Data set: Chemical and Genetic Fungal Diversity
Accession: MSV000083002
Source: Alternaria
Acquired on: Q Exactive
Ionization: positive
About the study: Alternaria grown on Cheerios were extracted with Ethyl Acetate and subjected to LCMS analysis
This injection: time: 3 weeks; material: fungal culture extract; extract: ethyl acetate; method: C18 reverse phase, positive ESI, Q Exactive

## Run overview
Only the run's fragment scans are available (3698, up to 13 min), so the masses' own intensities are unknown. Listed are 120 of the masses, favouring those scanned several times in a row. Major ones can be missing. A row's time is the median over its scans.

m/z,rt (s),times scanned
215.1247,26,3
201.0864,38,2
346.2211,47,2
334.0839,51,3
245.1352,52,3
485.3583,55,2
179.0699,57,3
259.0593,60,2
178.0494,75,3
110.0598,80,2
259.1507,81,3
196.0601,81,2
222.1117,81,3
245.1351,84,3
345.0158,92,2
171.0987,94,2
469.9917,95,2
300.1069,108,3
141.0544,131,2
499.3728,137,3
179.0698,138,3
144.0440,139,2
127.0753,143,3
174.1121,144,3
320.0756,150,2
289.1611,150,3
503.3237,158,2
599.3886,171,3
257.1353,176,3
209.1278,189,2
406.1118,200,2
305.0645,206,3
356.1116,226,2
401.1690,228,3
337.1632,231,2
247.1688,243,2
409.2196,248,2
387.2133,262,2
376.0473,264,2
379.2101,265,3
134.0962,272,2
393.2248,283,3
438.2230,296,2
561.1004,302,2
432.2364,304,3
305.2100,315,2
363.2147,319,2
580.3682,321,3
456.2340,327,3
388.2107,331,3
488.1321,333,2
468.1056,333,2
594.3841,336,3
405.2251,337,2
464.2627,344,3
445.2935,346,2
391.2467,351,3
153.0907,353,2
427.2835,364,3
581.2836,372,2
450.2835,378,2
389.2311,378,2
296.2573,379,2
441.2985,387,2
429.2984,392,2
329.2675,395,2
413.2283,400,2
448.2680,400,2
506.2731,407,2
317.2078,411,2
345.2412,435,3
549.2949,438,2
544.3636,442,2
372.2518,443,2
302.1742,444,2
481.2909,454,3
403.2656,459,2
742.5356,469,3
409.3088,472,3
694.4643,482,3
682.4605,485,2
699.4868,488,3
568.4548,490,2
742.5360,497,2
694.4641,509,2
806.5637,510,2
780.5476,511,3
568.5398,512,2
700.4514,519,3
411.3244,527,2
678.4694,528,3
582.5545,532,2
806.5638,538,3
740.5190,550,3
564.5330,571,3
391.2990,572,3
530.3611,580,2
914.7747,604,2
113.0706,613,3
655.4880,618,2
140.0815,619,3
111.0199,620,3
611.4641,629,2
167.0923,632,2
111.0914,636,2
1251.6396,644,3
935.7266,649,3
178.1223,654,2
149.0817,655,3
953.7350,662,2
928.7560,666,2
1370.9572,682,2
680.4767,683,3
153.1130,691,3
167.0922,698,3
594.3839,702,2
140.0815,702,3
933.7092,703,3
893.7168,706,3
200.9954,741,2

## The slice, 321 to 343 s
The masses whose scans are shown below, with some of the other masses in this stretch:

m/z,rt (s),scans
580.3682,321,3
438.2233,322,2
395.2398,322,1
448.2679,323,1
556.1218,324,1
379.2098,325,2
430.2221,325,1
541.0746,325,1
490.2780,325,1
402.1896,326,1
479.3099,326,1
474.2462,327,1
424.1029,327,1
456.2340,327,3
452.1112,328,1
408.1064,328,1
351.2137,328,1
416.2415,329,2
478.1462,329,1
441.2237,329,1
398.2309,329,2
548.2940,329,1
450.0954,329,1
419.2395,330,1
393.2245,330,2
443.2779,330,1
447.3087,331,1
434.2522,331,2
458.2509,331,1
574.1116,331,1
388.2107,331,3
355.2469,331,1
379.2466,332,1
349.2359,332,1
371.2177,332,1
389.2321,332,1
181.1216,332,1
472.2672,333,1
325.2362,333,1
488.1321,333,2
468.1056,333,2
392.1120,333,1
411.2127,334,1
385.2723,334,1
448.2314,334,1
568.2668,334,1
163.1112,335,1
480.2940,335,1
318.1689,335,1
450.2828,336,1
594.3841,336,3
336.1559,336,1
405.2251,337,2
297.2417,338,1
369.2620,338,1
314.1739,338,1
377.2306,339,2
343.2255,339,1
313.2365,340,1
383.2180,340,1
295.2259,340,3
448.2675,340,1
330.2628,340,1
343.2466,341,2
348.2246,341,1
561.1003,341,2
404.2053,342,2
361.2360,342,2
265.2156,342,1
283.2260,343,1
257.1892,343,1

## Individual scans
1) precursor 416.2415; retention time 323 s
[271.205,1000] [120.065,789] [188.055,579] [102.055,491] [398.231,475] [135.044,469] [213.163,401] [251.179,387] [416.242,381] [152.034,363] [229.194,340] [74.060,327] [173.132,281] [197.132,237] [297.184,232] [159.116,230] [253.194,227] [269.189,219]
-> The ion is C24H34NO5+.
Peak formulas, by exact mass:
  74.060 = C3H8NO+
  102.055 = C4H8NO2+
  120.065 = C4H10NO3+
  135.044 = C8H7O2+
  152.034 = C7H6NO3+
  159.116 = C12H15+
  173.132 = C13H17+
  188.055 = C7H10NO5+
  197.132 = C15H17+
  213.163 = C16H21+
  229.194 = C17H25+ loss of C7H9NO5
  251.179 = C19H23+ loss of C5H11NO5
  253.194 = C19H25+ loss of C5H9NO5
  269.189 = C19H25O+ loss of C5H9NO4
  271.205 = C19H27O+ loss of C5H7NO4
  297.184 = C20H25O2+ loss of C4H9NO3
  398.231 = C24H32NO4+ loss of H2O
  416.242 = C24H34NO5+ (precursor)

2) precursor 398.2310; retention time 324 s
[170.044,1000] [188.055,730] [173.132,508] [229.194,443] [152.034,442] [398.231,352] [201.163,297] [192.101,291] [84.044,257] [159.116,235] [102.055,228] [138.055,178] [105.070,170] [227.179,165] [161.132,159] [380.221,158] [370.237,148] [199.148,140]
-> Likely formula C24H31NO4 ([M+H]+, ion C24H32NO4+).
Peak formulas, by exact mass:
  84.044 = C4H6NO+
  102.055 = C4H8NO2+
  105.070 = C8H9+
  138.055 = C7H8NO2+
  152.034 = C7H6NO3+
  159.116 = C12H15+
  161.132 = C12H17+
  170.044 = C7H8NO4+
  173.132 = C13H17+
  192.101 = C11H14NO2+
  199.148 = C15H19+ loss of C9H13NO4
  201.163 = C15H21+ loss of C9H11NO4
  227.179 = C17H23+ loss of C7H9NO4
  229.194 = C17H25+ loss of C7H7NO4
  370.237 = C23H32NO3+ loss of CO
  380.221 = C24H30NO3+ loss of H2O
  398.231 = C24H32NO4+ (precursor)
Chance of each structure for C24H31NO4 [M+H]+:
  CC=CC=CC1C=CC2CC(C)CCC2C1(C)C(=O)c1c(O)[nH]c(C(C)=O)c1O, p=8%
  Altercrasin E, CC=CC1C=C2C=CC3CC(C)CCC3C2(C)C(=O)C12C(=O)NC(C(C)O)C2=O, p=5%
  not listed, p=87%

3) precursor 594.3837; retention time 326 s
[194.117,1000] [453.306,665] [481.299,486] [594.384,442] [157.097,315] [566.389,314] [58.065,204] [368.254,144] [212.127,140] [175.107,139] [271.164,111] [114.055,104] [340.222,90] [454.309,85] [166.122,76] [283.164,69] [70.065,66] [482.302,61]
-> Likely formula C30H51N5O7 ([M+H]+, ion C30H52N5O7+). Likely class: Peptidomimetics.
Peak formulas, by exact mass:
  58.065 = C3H8N+
  70.065 = C4H8N+
  114.055 = C5H8NO2+
  157.097 = C7H13N2O2+
  166.122 = C10H16NO+
  175.107 = C7H15N2O3+
  194.117 = C11H16NO2+
  212.127 = C11H18NO3+
  271.164 = C13H23N2O4+
  283.164 = C14H23N2O4+
  340.222 = C17H30N3O4+
  368.254 = C19H34N3O4+
  453.306 = C23H41N4O5+ loss of C7H11NO2
  481.299 = C24H41N4O6+ loss of C6H11NO
  566.389 = C29H52N5O6+ loss of CO
  594.384 = C30H52N5O7+ (precursor)
Chance of each structure for C30H51N5O7 [M+H]+:
  Destruxin B, CCC(C)C1N=C(O)C2CCCN2C(=O)C(CC(C)C)OC(=O)CCN=C(O)C(C)N(C)C(=O)C(C(C)C)N(C)C1=O, p=11%
  Bursaphelocide-B, CCC(C)C1N=C(O)C2CCCN2C(=O)C(C(C)CC)OC(=O)CCN=C(O)C(C)N(C)C(=O)C(C(C)C)N(C)C1=O, p=4%
  not listed, p=85%

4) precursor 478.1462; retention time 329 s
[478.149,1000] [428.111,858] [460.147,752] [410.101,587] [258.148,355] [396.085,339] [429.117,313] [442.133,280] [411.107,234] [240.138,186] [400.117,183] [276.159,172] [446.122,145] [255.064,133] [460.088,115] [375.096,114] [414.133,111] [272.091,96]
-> Likely formula C26H23NO8 ([M+H]+, ion C26H24NO8+).
Peak formulas, by exact mass:
  240.138 = C16H18NO+
  255.064 = C15H11O4+
  272.091 = C15H14NO4+
  396.085 = C24H14NO5+
  400.117 = C24H18NO5+ loss of C2H6O3
  410.101 = C25H16NO5+
  411.107 = C22H19O8+ loss of C4H5N
  414.133 = C25H20NO5+ loss of CH2O2 + H2O
  428.111 = C25H18NO6+
  446.122 = C25H20NO7+ loss of CH4O
  478.149 = C26H24NO8+ (precursor)

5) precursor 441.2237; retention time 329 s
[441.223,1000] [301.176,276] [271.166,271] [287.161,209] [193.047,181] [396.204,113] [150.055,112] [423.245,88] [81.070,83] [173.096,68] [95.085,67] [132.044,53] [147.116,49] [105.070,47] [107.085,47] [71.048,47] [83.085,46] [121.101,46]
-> Likely formula C24H34O6 ([M+Na]+, ion C24H34NaO6+).
Peak formulas, by exact mass:
  71.048 = C4H7O+
  81.070 = C6H9+
  83.085 = C6H11+
  95.085 = C7H11+
  105.070 = C8H9+
  107.085 = C8H11+
  147.116 = C11H15+
  173.096 = C12H13O+
  193.047 = C8H10NaO4+
  271.166 = C16H24NaO2+ loss of C8H10O4
  287.161 = C16H24NaO3+ loss of C8H10O3
  301.176 = C17H26NaO3+ loss of C7H8O3
  441.223 = C24H34NaO6+ (precursor)

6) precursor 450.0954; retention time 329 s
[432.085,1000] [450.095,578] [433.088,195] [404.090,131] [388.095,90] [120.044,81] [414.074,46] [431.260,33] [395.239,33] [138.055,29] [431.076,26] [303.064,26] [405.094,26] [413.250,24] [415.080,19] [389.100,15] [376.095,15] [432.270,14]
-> Tentative composition C27H16NO6+.
Peak formulas, by exact mass:
  120.044 = C7H6NO+
  388.095 = C26H14NO3+ loss of CH2O3
  404.090 = C26H14NO4+ loss of CH2O2
  432.085 = C27H14NO5+ loss of H2O
  450.095 = C27H16NO6+ (precursor)

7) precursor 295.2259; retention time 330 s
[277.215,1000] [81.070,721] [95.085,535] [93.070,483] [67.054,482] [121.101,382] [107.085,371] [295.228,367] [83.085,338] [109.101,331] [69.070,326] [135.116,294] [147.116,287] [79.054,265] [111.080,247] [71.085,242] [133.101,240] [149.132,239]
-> The ion is C18H31O3+.
Peak formulas, by exact mass:
  67.054 = C5H7+
  69.070 = C5H9+
  71.085 = C5H11+
  79.054 = C6H7+
  81.070 = C6H9+
  83.085 = C6H11+
  93.070 = C7H9+
  95.085 = C7H11+
  107.085 = C8H11+ loss of C10H20O3
  109.101 = C8H13+ loss of C10H18O3
  111.080 = C7H11O+ loss of C11H20O2
  133.101 = C10H13+ loss of C8H18O3
  135.116 = C10H15+ loss of C8H16O3
  147.116 = C11H15+ loss of C7H16O3
  149.132 = C11H17+ loss of C7H14O3
  277.215 = C18H29O2+ loss of H2O
  295.228 = C18H31O3+ (precursor)

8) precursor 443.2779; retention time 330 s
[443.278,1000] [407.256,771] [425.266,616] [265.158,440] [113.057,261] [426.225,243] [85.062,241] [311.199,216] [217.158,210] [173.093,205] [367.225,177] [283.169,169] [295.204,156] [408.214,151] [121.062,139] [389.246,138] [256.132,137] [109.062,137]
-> The ion is C27H39O5+.
Peak formulas, by exact mass:
  217.158 = C15H21O+
  265.158 = C19H21O+ loss of C8H18O4
  283.169 = C19H23O2+ loss of C8H16O3
  295.204 = C21H27O+ loss of C6H12O4
  311.199 = C21H27O2+ loss of C6H12O3
  367.225 = C24H31O3+ loss of C3H8O2
  389.246 = C27H33O2+ loss of 3 H2O
  407.256 = C27H35O3+ loss of 2 H2O
  425.266 = C27H37O4+ loss of H2O
  443.278 = C27H39O5+ (precursor)

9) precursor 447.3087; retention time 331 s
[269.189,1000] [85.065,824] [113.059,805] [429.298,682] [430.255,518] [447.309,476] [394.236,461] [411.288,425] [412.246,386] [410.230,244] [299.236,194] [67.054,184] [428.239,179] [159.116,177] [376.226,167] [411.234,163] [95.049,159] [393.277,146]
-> The ion is C27H43O5+. Likely class: Steroids and steroid derivatives.
Peak formulas, by exact mass:
  67.054 = C5H7+
  85.065 = C5H9O+
  95.049 = C6H7O+
  113.059 = C6H9O2+
  159.116 = C12H15+
  269.189 = C19H25O+ loss of C8H18O4
  299.236 = C21H31O+ loss of C6H12O4
  393.277 = C27H37O2+ loss of 3 H2O
  411.288 = C27H39O3+ loss of 2 H2O
  429.298 = C27H41O4+ loss of H2O
  447.309 = C27H43O5+ (precursor)

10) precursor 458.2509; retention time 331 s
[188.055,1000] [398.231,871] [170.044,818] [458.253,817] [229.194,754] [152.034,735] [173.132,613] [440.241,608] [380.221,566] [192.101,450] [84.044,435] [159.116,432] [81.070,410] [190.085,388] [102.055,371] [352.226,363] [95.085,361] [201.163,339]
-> Likely formula C26H35NO6 ([M+H]+, ion C26H36NO6+).
Peak formulas, by exact mass:
  81.070 = C6H9+
  84.044 = C4H6NO+
  95.085 = C7H11+
  102.055 = C4H8NO2+
  152.034 = C7H6NO3+
  159.116 = C12H15+
  170.044 = C7H8NO4+
  173.132 = C13H17+
  188.055 = C7H10NO5+
  190.085 = C11H12NO2+
  192.101 = C11H14NO2+
  201.163 = C15H21+
  229.194 = C17H25+
  352.226 = C23H30NO2+ loss of C3H6O4
  380.221 = C24H30NO3+ loss of C2H6O3
  398.231 = C24H32NO4+ loss of C2H4O2
  440.241 = C26H34NO5+ loss of H2O
  458.253 = C26H36NO6+ (precursor)

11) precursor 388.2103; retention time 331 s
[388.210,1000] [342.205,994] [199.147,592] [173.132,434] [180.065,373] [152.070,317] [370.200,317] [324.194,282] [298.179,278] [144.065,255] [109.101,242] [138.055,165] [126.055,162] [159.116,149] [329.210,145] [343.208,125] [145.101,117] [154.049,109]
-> The ion is C22H30NO5+.
Peak formulas, by exact mass:
  109.101 = C8H13+
  126.055 = C6H8NO2+
  138.055 = C7H8NO2+
  144.065 = C6H10NO3+
  145.101 = C11H13+
  152.070 = C8H10NO2+
  154.049 = C7H8NO3+
  159.116 = C12H15+
  173.132 = C13H17+
  180.065 = C9H10NO3+
  199.147 = C15H19+ loss of C7H11NO5
  298.179 = C19H24NO2+ loss of C3H6O3
  324.194 = C21H26NO2+ loss of CH2O2 + H2O
  329.210 = C21H29O3+ loss of CHNO2
  342.205 = C21H28NO3+ loss of CH2O2
  370.200 = C22H28NO4+ loss of H2O
  388.210 = C22H30NO5+ (precursor)

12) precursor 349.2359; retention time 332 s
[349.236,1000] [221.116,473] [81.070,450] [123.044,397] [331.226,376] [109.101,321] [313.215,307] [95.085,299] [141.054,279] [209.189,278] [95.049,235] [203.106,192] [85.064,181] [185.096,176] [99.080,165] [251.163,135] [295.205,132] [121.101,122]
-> The ion is C21H33O4+. Likely class: Prenol lipids.
Peak formulas, by exact mass:
  81.070 = C6H9+
  85.064 = C5H9O+
  95.049 = C6H7O+
  95.085 = C7H11+
  99.080 = C6H11O+
  109.101 = C8H13+
  123.044 = C7H7O2+
  141.054 = C7H9O3+
  185.096 = C13H13O+
  203.106 = C13H15O2+ loss of C8H18O2
  209.189 = C14H25O+ loss of C7H8O3
  221.116 = C13H17O3+ loss of C8H16O
  251.163 = C15H23O3+ loss of C6H10O
  295.205 = C21H27O+ loss of 3 H2O
  313.215 = C21H29O2+ loss of 2 H2O
  331.226 = C21H31O3+ loss of H2O
  349.236 = C21H33O4+ (precursor)

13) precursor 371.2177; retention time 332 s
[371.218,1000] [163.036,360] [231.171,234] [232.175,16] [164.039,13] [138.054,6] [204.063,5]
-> Likely formula C21H32O4 ([M+Na]+, ion C21H32NaO4+).
Peak formulas, by exact mass:
  163.036 = C7H8NaO3+
  231.171 = C14H24NaO+ loss of C7H8O3
  371.218 = C21H32NaO4+ (precursor)
Chance of each structure for C21H32O4 [M+Na]+:
  ACTG toxin B, CC(C)=CCC=C(C)C1CCC(C)(O)C1CC1=C(O)CCC(O)C1=O, p=6%
  CC(C)=CCCC(C)C1(O)CCC2(C)OC3=C(CC21)C(=O)C(O)CC3, p=6%
  Tricycloalternarene I, CC(C)=CCCC(C)(O)C1CCC2(C)OC3=C(CC12)C(=O)C(O)CC3, p=4%
  not listed, p=84%

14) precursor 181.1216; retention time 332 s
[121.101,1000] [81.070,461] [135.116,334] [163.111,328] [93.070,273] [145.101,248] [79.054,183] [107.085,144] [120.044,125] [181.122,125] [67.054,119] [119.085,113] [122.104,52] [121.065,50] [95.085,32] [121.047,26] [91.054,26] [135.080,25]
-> The ion is C11H17O2+.
Peak formulas, by exact mass:
  67.054 = C5H7+ loss of C6H10O2
  79.054 = C6H7+ loss of C5H10O2
  81.070 = C6H9+ loss of C5H8O2
  93.070 = C7H9+ loss of C4H8O2
  107.085 = C8H11+ loss of C3H6O2
  119.085 = C9H11+ loss of C2H6O2
  121.065 = C8H9O+ loss of C3H8O
  135.116 = C10H15+ loss of CH2O2
  145.101 = C11H13+ loss of 2 H2O
  163.111 = C11H15O+ loss of H2O
  181.122 = C11H17O2+ (precursor)

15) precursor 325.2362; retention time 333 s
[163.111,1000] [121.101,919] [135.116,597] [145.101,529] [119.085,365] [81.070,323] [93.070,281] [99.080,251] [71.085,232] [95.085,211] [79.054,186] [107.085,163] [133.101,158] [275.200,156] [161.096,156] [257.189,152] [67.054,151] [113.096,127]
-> Likely formula C19H32O4 ([M+H]+, ion C19H33O4+).
Peak formulas, by exact mass:
  67.054 = C5H7+
  71.085 = C5H11+
  79.054 = C6H7+
  81.070 = C6H9+
  93.070 = C7H9+
  95.085 = C7H11+
  99.080 = C6H11O+
  107.085 = C8H11+
  113.096 = C7H13O+
  119.085 = C9H11+
  133.101 = C10H13+ loss of C9H20O4
  135.116 = C10H15+ loss of C9H18O4
  145.101 = C11H13+
  161.096 = C11H13O+
  163.111 = C11H15O+ loss of C8H18O3
  257.189 = C18H25O+
  275.200 = C18H27O2+

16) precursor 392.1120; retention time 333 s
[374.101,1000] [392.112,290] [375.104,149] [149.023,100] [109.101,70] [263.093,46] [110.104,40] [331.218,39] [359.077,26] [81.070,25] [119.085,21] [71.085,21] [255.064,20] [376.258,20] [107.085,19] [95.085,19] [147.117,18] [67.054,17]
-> Tentative composition C22H18NO6+.
Peak formulas, by exact mass:
  149.023 = C8H5O3+
  374.101 = C22H16NO5+ loss of H2O
  392.112 = C22H18NO6+ (precursor)

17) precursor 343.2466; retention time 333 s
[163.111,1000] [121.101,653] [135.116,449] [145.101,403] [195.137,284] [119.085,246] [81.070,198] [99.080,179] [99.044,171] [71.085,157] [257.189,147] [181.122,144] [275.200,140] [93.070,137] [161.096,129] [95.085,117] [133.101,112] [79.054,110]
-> Likely formula C19H34O5 ([M+H]+, ion C19H35O5+).
Peak formulas, by exact mass:
  71.085 = C5H11+
  79.054 = C6H7+
  81.070 = C6H9+
  93.070 = C7H9+
  95.085 = C7H11+
  99.044 = C5H7O2+
  99.080 = C6H11O+
  119.085 = C9H11+
  133.101 = C10H13+
  135.116 = C10H15+
  145.101 = C11H13+
  161.096 = C11H13O+
  163.111 = C11H15O+
  181.122 = C11H17O2+ loss of C8H18O3
  195.137 = C12H19O2+ loss of C7H16O3
  257.189 = C18H25O+
  275.200 = C18H27O2+

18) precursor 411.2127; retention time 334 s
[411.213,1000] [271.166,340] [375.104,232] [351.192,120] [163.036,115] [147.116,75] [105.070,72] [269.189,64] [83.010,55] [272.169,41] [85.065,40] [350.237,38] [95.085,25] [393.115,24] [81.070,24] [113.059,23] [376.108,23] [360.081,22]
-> Likely formula C23H32O5 ([M+Na]+, ion C23H32NaO5+).
Peak formulas, by exact mass:
  81.070 = C6H9+
  83.010 = C2H4NaO2+
  85.065 = C5H9O+
  95.085 = C7H11+
  105.070 = C8H9+
  113.059 = C6H9O2+
  147.116 = C11H15+
  163.036 = C7H8NaO3+
  269.189 = C19H25O+ loss of C4H7NaO4
  271.166 = C16H24NaO2+ loss of C7H8O3
  351.192 = C21H28NaO3+ loss of C2H4O2
  411.213 = C23H32NaO5+ (precursor)

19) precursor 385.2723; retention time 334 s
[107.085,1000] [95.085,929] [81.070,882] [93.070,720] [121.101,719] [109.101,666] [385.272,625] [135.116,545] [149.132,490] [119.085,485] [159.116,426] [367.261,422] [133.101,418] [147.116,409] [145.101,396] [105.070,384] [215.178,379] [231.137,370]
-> [M+H-H2O]+, C25H38O4, C1=C(C)C(O)CCC(C)=CCCC(C)=CCC2(C)C(=O)C(O)=C(C(C)CO)C2C1, terpestacin [level 2].
Peak formulas, by exact mass:
  81.070 = C6H9+
  93.070 = C7H9+
  95.085 = C7H11+
  105.070 = C8H9+
  107.085 = C8H11+
  109.101 = C8H13+
  119.085 = C9H11+
  133.101 = C10H13+
  135.116 = C10H15+
  145.101 = C11H13+
  147.116 = C11H15+
  149.132 = C11H17+
  159.116 = C12H15+
  215.178 = C16H23+ loss of C9H14O3
  231.137 = C15H19O2+ loss of C10H18O
  367.261 = C25H35O2+ loss of H2O
  385.272 = C25H37O3+ (precursor)

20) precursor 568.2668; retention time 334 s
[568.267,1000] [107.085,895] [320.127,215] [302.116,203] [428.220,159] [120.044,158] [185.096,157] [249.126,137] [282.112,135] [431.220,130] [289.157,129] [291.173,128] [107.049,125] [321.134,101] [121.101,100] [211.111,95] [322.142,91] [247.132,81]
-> Tentative composition C35H38NO6+.
Peak formulas, by exact mass:
  107.049 = C7H7O+
  107.085 = C8H11+
  120.044 = C7H6NO+
  185.096 = C13H13O+
  211.111 = C15H15O+
  247.132 = C15H19O3+
  249.126 = C18H17O+
  282.112 = C17H16NO3+
  289.157 = C21H21O+
  291.173 = C21H23O+
  302.116 = C20H16NO2+
  320.127 = C20H18NO3+
  321.134 = C20H19NO3+•
  322.142 = C20H20NO3+
  428.220 = C28H30NO3+ loss of C7H8O3
  431.220 = C28H31O4+ loss of C7H7NO2
  568.267 = C35H38NO6+ (precursor)

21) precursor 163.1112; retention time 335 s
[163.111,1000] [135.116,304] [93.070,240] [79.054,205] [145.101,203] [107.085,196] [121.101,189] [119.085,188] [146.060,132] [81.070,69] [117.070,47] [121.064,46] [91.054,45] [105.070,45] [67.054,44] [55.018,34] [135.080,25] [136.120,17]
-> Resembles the [M+H-H2O]+ spectrum of 3-(2-methylpropyl)-3a,4,5,6-tetrahydro-2-benzofuran-1(3h)-one (CC(C)CC1OC(=O)C2=CCCCC21, m/z 177.1274); the precursor differs by -CH2. That gives C11H15O+. The scaffold is a hypothesis.
Peak formulas, by exact mass:
  55.018 = C3H3O+ loss of C8H12
  67.054 = C5H7+ loss of C6H8O
  79.054 = C6H7+ loss of C5H8O
  81.070 = C6H9+ loss of C5H6O
  91.054 = C7H7+ loss of C4H8O
  93.070 = C7H9+ loss of C4H6O
  105.070 = C8H9+ loss of C3H6O
  107.085 = C8H11+ loss of C3H4O
  117.070 = C9H9+ loss of C2H6O
  119.085 = C9H11+ loss of C2H4O
  121.064 = C8H9O+ loss of C3H6
  135.080 = C9H11O+ loss of C2H4
  135.116 = C10H15+ loss of CO
  145.101 = C11H13+ loss of H2O
  163.111 = C11H15O+ (precursor)

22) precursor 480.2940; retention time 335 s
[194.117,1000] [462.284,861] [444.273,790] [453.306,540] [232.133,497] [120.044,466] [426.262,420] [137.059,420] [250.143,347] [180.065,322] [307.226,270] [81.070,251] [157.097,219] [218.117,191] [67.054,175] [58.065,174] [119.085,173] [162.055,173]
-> The ion is C26H42NO7+.
Peak formulas, by exact mass:
  58.065 = C3H8N+
  67.054 = C5H7+
  81.070 = C6H9+
  119.085 = C9H11+
  120.044 = C7H6NO+
  137.059 = C8H9O2+
  162.055 = C9H8NO2+
  180.065 = C9H10NO3+
  194.117 = C11H16NO2+
  218.117 = C13H16NO2+
  232.133 = C14H18NO2+
  250.143 = C14H20NO3+
  307.226 = C19H31O3+ loss of C7H11NO4
  426.262 = C26H36NO4+ loss of 3 H2O
  444.273 = C26H38NO5+ loss of 2 H2O
  462.284 = C26H40NO6+ loss of H2O

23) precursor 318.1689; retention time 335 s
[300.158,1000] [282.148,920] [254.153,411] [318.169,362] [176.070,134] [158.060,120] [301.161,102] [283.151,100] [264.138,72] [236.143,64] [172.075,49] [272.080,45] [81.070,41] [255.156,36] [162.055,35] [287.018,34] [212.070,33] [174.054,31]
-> The ion is C18H24NO4+.
Peak formulas, by exact mass:
  81.070 = C6H9+
  158.060 = C10H8NO+ loss of C8H16O3
  172.075 = C11H10NO+ loss of C7H14O3
  176.070 = C10H10NO2+ loss of C8H14O2
  236.143 = C17H18N+
  254.153 = C17H20NO+ loss of CH2O2 + H2O
  264.138 = C18H18NO+ loss of 3 H2O
  282.148 = C18H20NO2+ loss of 2 H2O
  300.158 = C18H22NO3+ loss of H2O
  318.169 = C18H24NO4+ (precursor)

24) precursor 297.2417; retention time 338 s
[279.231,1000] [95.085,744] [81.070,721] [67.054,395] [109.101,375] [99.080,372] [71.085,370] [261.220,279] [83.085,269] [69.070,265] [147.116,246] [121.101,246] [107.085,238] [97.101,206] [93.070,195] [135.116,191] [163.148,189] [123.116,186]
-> The ion is C18H33O3+.
Peak formulas, by exact mass:
  67.054 = C5H7+
  69.070 = C5H9+
  71.085 = C5H11+
  81.070 = C6H9+
  83.085 = C6H11+
  93.070 = C7H9+
  95.085 = C7H11+
  97.101 = C7H13+
  99.080 = C6H11O+ loss of C12H22O2
  107.085 = C8H11+ loss of C10H22O3
  109.101 = C8H13+ loss of C10H20O3
  123.116 = C9H15+ loss of C9H18O3
  135.116 = C10H15+ loss of C8H18O3
  147.116 = C11H15+
  163.148 = C12H19+ loss of C6H14O3
  261.220 = C18H29O+ loss of 2 H2O
  279.231 = C18H31O2+ loss of H2O

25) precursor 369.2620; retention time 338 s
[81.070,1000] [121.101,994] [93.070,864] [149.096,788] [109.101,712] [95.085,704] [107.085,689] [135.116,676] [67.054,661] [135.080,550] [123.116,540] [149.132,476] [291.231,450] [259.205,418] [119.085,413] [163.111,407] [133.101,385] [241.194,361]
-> Level 3: related to MG 18:3, with +O (+15.9949 Da). That gives C21H36O5 ([M+H]+). Treat the relationship as a lead only.
Peak formulas, by exact mass:
  67.054 = C5H7+
  81.070 = C6H9+
  93.070 = C7H9+
  95.085 = C7H11+
  107.085 = C8H11+
  109.101 = C8H13+
  119.085 = C9H11+
  123.116 = C9H15+
  133.101 = C10H13+
  135.080 = C9H11O+
  135.116 = C10H15+
  149.096 = C10H13O+
  149.132 = C11H17+
  163.111 = C11H15O+
  259.205 = C18H27O+

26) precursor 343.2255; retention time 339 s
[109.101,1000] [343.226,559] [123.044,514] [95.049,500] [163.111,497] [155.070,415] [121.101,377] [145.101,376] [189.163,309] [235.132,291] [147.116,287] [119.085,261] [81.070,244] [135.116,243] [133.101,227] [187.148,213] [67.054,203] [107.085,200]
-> The ion is C22H31O3+.
Peak formulas, by exact mass:
  67.054 = C5H7+
  81.070 = C6H9+
  95.049 = C6H7O+
  107.085 = C8H11+
  109.101 = C8H13+
  119.085 = C9H11+
  123.044 = C7H7O2+
  133.101 = C10H13+
  135.116 = C10H15+
  145.101 = C11H13+ loss of C11H18O3
  147.116 = C11H15+ loss of C11H16O3
  155.070 = C8H11O3+ loss of C14H20
  163.111 = C11H15O+ loss of C11H16O2
  187.148 = C14H19+ loss of C8H12O3
  189.163 = C14H21+ loss of C8H10O3
  235.132 = C14H19O3+ loss of C8H12
  343.226 = C22H31O3+ (precursor)

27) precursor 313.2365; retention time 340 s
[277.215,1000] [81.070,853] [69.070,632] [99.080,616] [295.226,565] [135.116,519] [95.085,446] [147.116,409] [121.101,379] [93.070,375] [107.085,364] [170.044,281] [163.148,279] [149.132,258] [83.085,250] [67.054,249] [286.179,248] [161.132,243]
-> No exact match. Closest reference: FA 18:2;O3 ([M+H-H2O]+ 311.2217), shifted by +2.0157 (+H2). That gives C18H33O4+. Probably two more hydrogens (a reduced form); the site is not known. Treat the relationship as a lead only.
Peak formulas, by exact mass:
  67.054 = C5H7+
  69.070 = C5H9+
  81.070 = C6H9+
  83.085 = C6H11+
  93.070 = C7H9+
  95.085 = C7H11+
  99.080 = C6H11O+
  107.085 = C8H11+
  135.116 = C10H15+ loss of C8H18O4
  147.116 = C11H15+
  149.132 = C11H17+ loss of C7H16O4
  161.132 = C12H17+
  163.148 = C12H19+ loss of C6H14O4
  277.215 = C18H29O2+ loss of 2 H2O
  295.226 = C18H31O3+ loss of H2O

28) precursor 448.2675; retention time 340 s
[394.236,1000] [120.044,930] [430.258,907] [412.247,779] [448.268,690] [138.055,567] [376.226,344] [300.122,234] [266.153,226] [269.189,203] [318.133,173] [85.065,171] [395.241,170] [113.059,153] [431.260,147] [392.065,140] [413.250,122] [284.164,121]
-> The ion is C25H38NO6+.
Peak formulas, by exact mass:
  85.065 = C5H9O+
  113.059 = C6H9O2+
  120.044 = C7H6NO+
  138.055 = C7H8NO2+
  269.189 = C19H25O+ loss of C6H13NO5
  284.164 = C18H22NO2+ loss of C7H16O4
  318.133 = C17H20NO5+ loss of C8H18O
  376.226 = C25H30NO2+
  394.236 = C25H32NO3+ loss of 3 H2O
  412.247 = C25H34NO4+ loss of 2 H2O
  430.258 = C25H36NO5+ loss of H2O
  448.268 = C25H38NO6+ (precursor)

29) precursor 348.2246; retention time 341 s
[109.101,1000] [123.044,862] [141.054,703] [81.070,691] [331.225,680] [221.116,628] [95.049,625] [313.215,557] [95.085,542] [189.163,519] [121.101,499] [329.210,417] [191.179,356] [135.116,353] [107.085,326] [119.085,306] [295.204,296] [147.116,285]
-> Low-mass fragments fit 147.116 C11H15+, 141.054 C7H9O3+, 135.116 C10H15+, 123.044 C7H7O2+, 119.085 C9H11+, 109.101 C8H13+, 107.085 C8H11+, 95.085 C7H11+, 95.049 C6H7O+, 81.070 C6H9+. Candidate ion formulas, none certain: C17H31N3NaO3+ 0.10.

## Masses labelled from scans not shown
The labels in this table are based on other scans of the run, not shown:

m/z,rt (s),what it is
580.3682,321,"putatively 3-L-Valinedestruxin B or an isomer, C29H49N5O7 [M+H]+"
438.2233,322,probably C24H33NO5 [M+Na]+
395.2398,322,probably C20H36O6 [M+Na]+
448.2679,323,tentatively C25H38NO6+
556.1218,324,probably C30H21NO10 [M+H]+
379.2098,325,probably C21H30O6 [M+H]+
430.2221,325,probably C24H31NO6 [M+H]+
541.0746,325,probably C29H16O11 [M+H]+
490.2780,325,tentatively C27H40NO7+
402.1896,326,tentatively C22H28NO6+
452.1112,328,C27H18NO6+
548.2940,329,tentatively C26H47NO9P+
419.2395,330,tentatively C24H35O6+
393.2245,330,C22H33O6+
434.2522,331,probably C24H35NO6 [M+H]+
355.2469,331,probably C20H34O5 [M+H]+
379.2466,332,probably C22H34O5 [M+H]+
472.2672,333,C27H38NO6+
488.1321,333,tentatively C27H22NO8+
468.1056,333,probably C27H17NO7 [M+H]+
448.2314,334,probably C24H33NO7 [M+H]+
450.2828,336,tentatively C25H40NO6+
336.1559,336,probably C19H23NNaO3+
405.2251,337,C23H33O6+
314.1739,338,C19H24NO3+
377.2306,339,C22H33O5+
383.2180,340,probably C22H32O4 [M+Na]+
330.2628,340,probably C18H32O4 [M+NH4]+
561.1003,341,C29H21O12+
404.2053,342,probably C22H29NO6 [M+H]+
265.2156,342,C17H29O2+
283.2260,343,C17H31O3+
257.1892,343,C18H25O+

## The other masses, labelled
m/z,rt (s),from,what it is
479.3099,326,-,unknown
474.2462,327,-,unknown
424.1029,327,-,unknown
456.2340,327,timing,probably [M+Na]+ of the molecule that gives 434.2522 (C24H35NO6)
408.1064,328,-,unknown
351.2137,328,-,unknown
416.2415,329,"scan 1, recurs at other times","C24H34NO5+ (perhaps background, or a peak's tail)"
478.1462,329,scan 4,probably C26H23NO8 [M+H]+
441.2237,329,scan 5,probably C24H34O6 [M+Na]+
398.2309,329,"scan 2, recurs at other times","probably C24H31NO4 [M+H]+ (perhaps background, or a peak's tail)"
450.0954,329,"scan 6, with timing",probably [M+H-H2O]+ of the molecule that gives 468.1056 (C27H17NO7)
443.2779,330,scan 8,C27H39O5+
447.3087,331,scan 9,C27H43O5+
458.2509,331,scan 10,probably C26H35NO6 [M+H]+
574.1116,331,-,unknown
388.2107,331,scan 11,C22H30NO5+
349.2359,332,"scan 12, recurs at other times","C21H33O4+ (perhaps background, or a peak's tail)"
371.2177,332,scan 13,probably C21H32O4 [M+Na]+
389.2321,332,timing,probably [M+H]+ of the molecule that gives 411.2127 (C23H32O5)
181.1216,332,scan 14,C11H17O2+
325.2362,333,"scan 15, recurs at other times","probably C19H32O4 [M+H]+ (perhaps background, or a peak's tail)"
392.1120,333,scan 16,tentatively C22H18NO6+
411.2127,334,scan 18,probably C23H32O5 [M+Na]+
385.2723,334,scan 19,"putatively terpestacin, C25H38O4 [M+H-H2O]+"
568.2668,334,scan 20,tentatively C35H38NO6+
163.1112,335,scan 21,C11H15O+
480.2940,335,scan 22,C26H42NO7+
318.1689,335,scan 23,C18H24NO4+
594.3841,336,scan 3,probably C30H51N5O7 [M+H]+
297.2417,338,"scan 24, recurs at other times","C18H33O3+ (perhaps background, or a peak's tail)"
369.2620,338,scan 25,probably C21H36O5 [M+H]+
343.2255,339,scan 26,C22H31O3+
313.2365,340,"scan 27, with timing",probably [M+H]+ of the molecule that gives 330.2628 (C18H32O4)
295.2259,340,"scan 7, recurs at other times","C18H31O3+ (perhaps background, or a peak's tail)"
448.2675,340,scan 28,C25H38NO6+
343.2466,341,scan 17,probably C19H34O5 [M+H]+
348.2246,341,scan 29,unknown
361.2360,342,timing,probably [M+H]+ of the molecule that gives 383.2180 (C22H32O4)

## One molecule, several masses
- At 331 s, 2 masses probably come from one molecule, C24H35NO6: 434.2522 [M+H]+ and 456.2340 [M+Na]+.
- At 333 s, 2 masses probably come from one molecule, C27H17NO7: 468.1056 [M+H]+ and 450.0954 [M+H-H2O]+.
- At 334 s, 2 masses probably come from one molecule, C23H32O5: 411.2127 [M+Na]+ and 389.2321 [M+H]+.
- At 340 s, 2 masses probably come from one molecule, C22H32O4: 383.2180 [M+Na]+ and 361.2360 [M+H]+.
- At 340 s, 2 masses probably come from one molecule, C18H32O4: 330.2628 [M+NH4]+ and 313.2365 [M+H]+.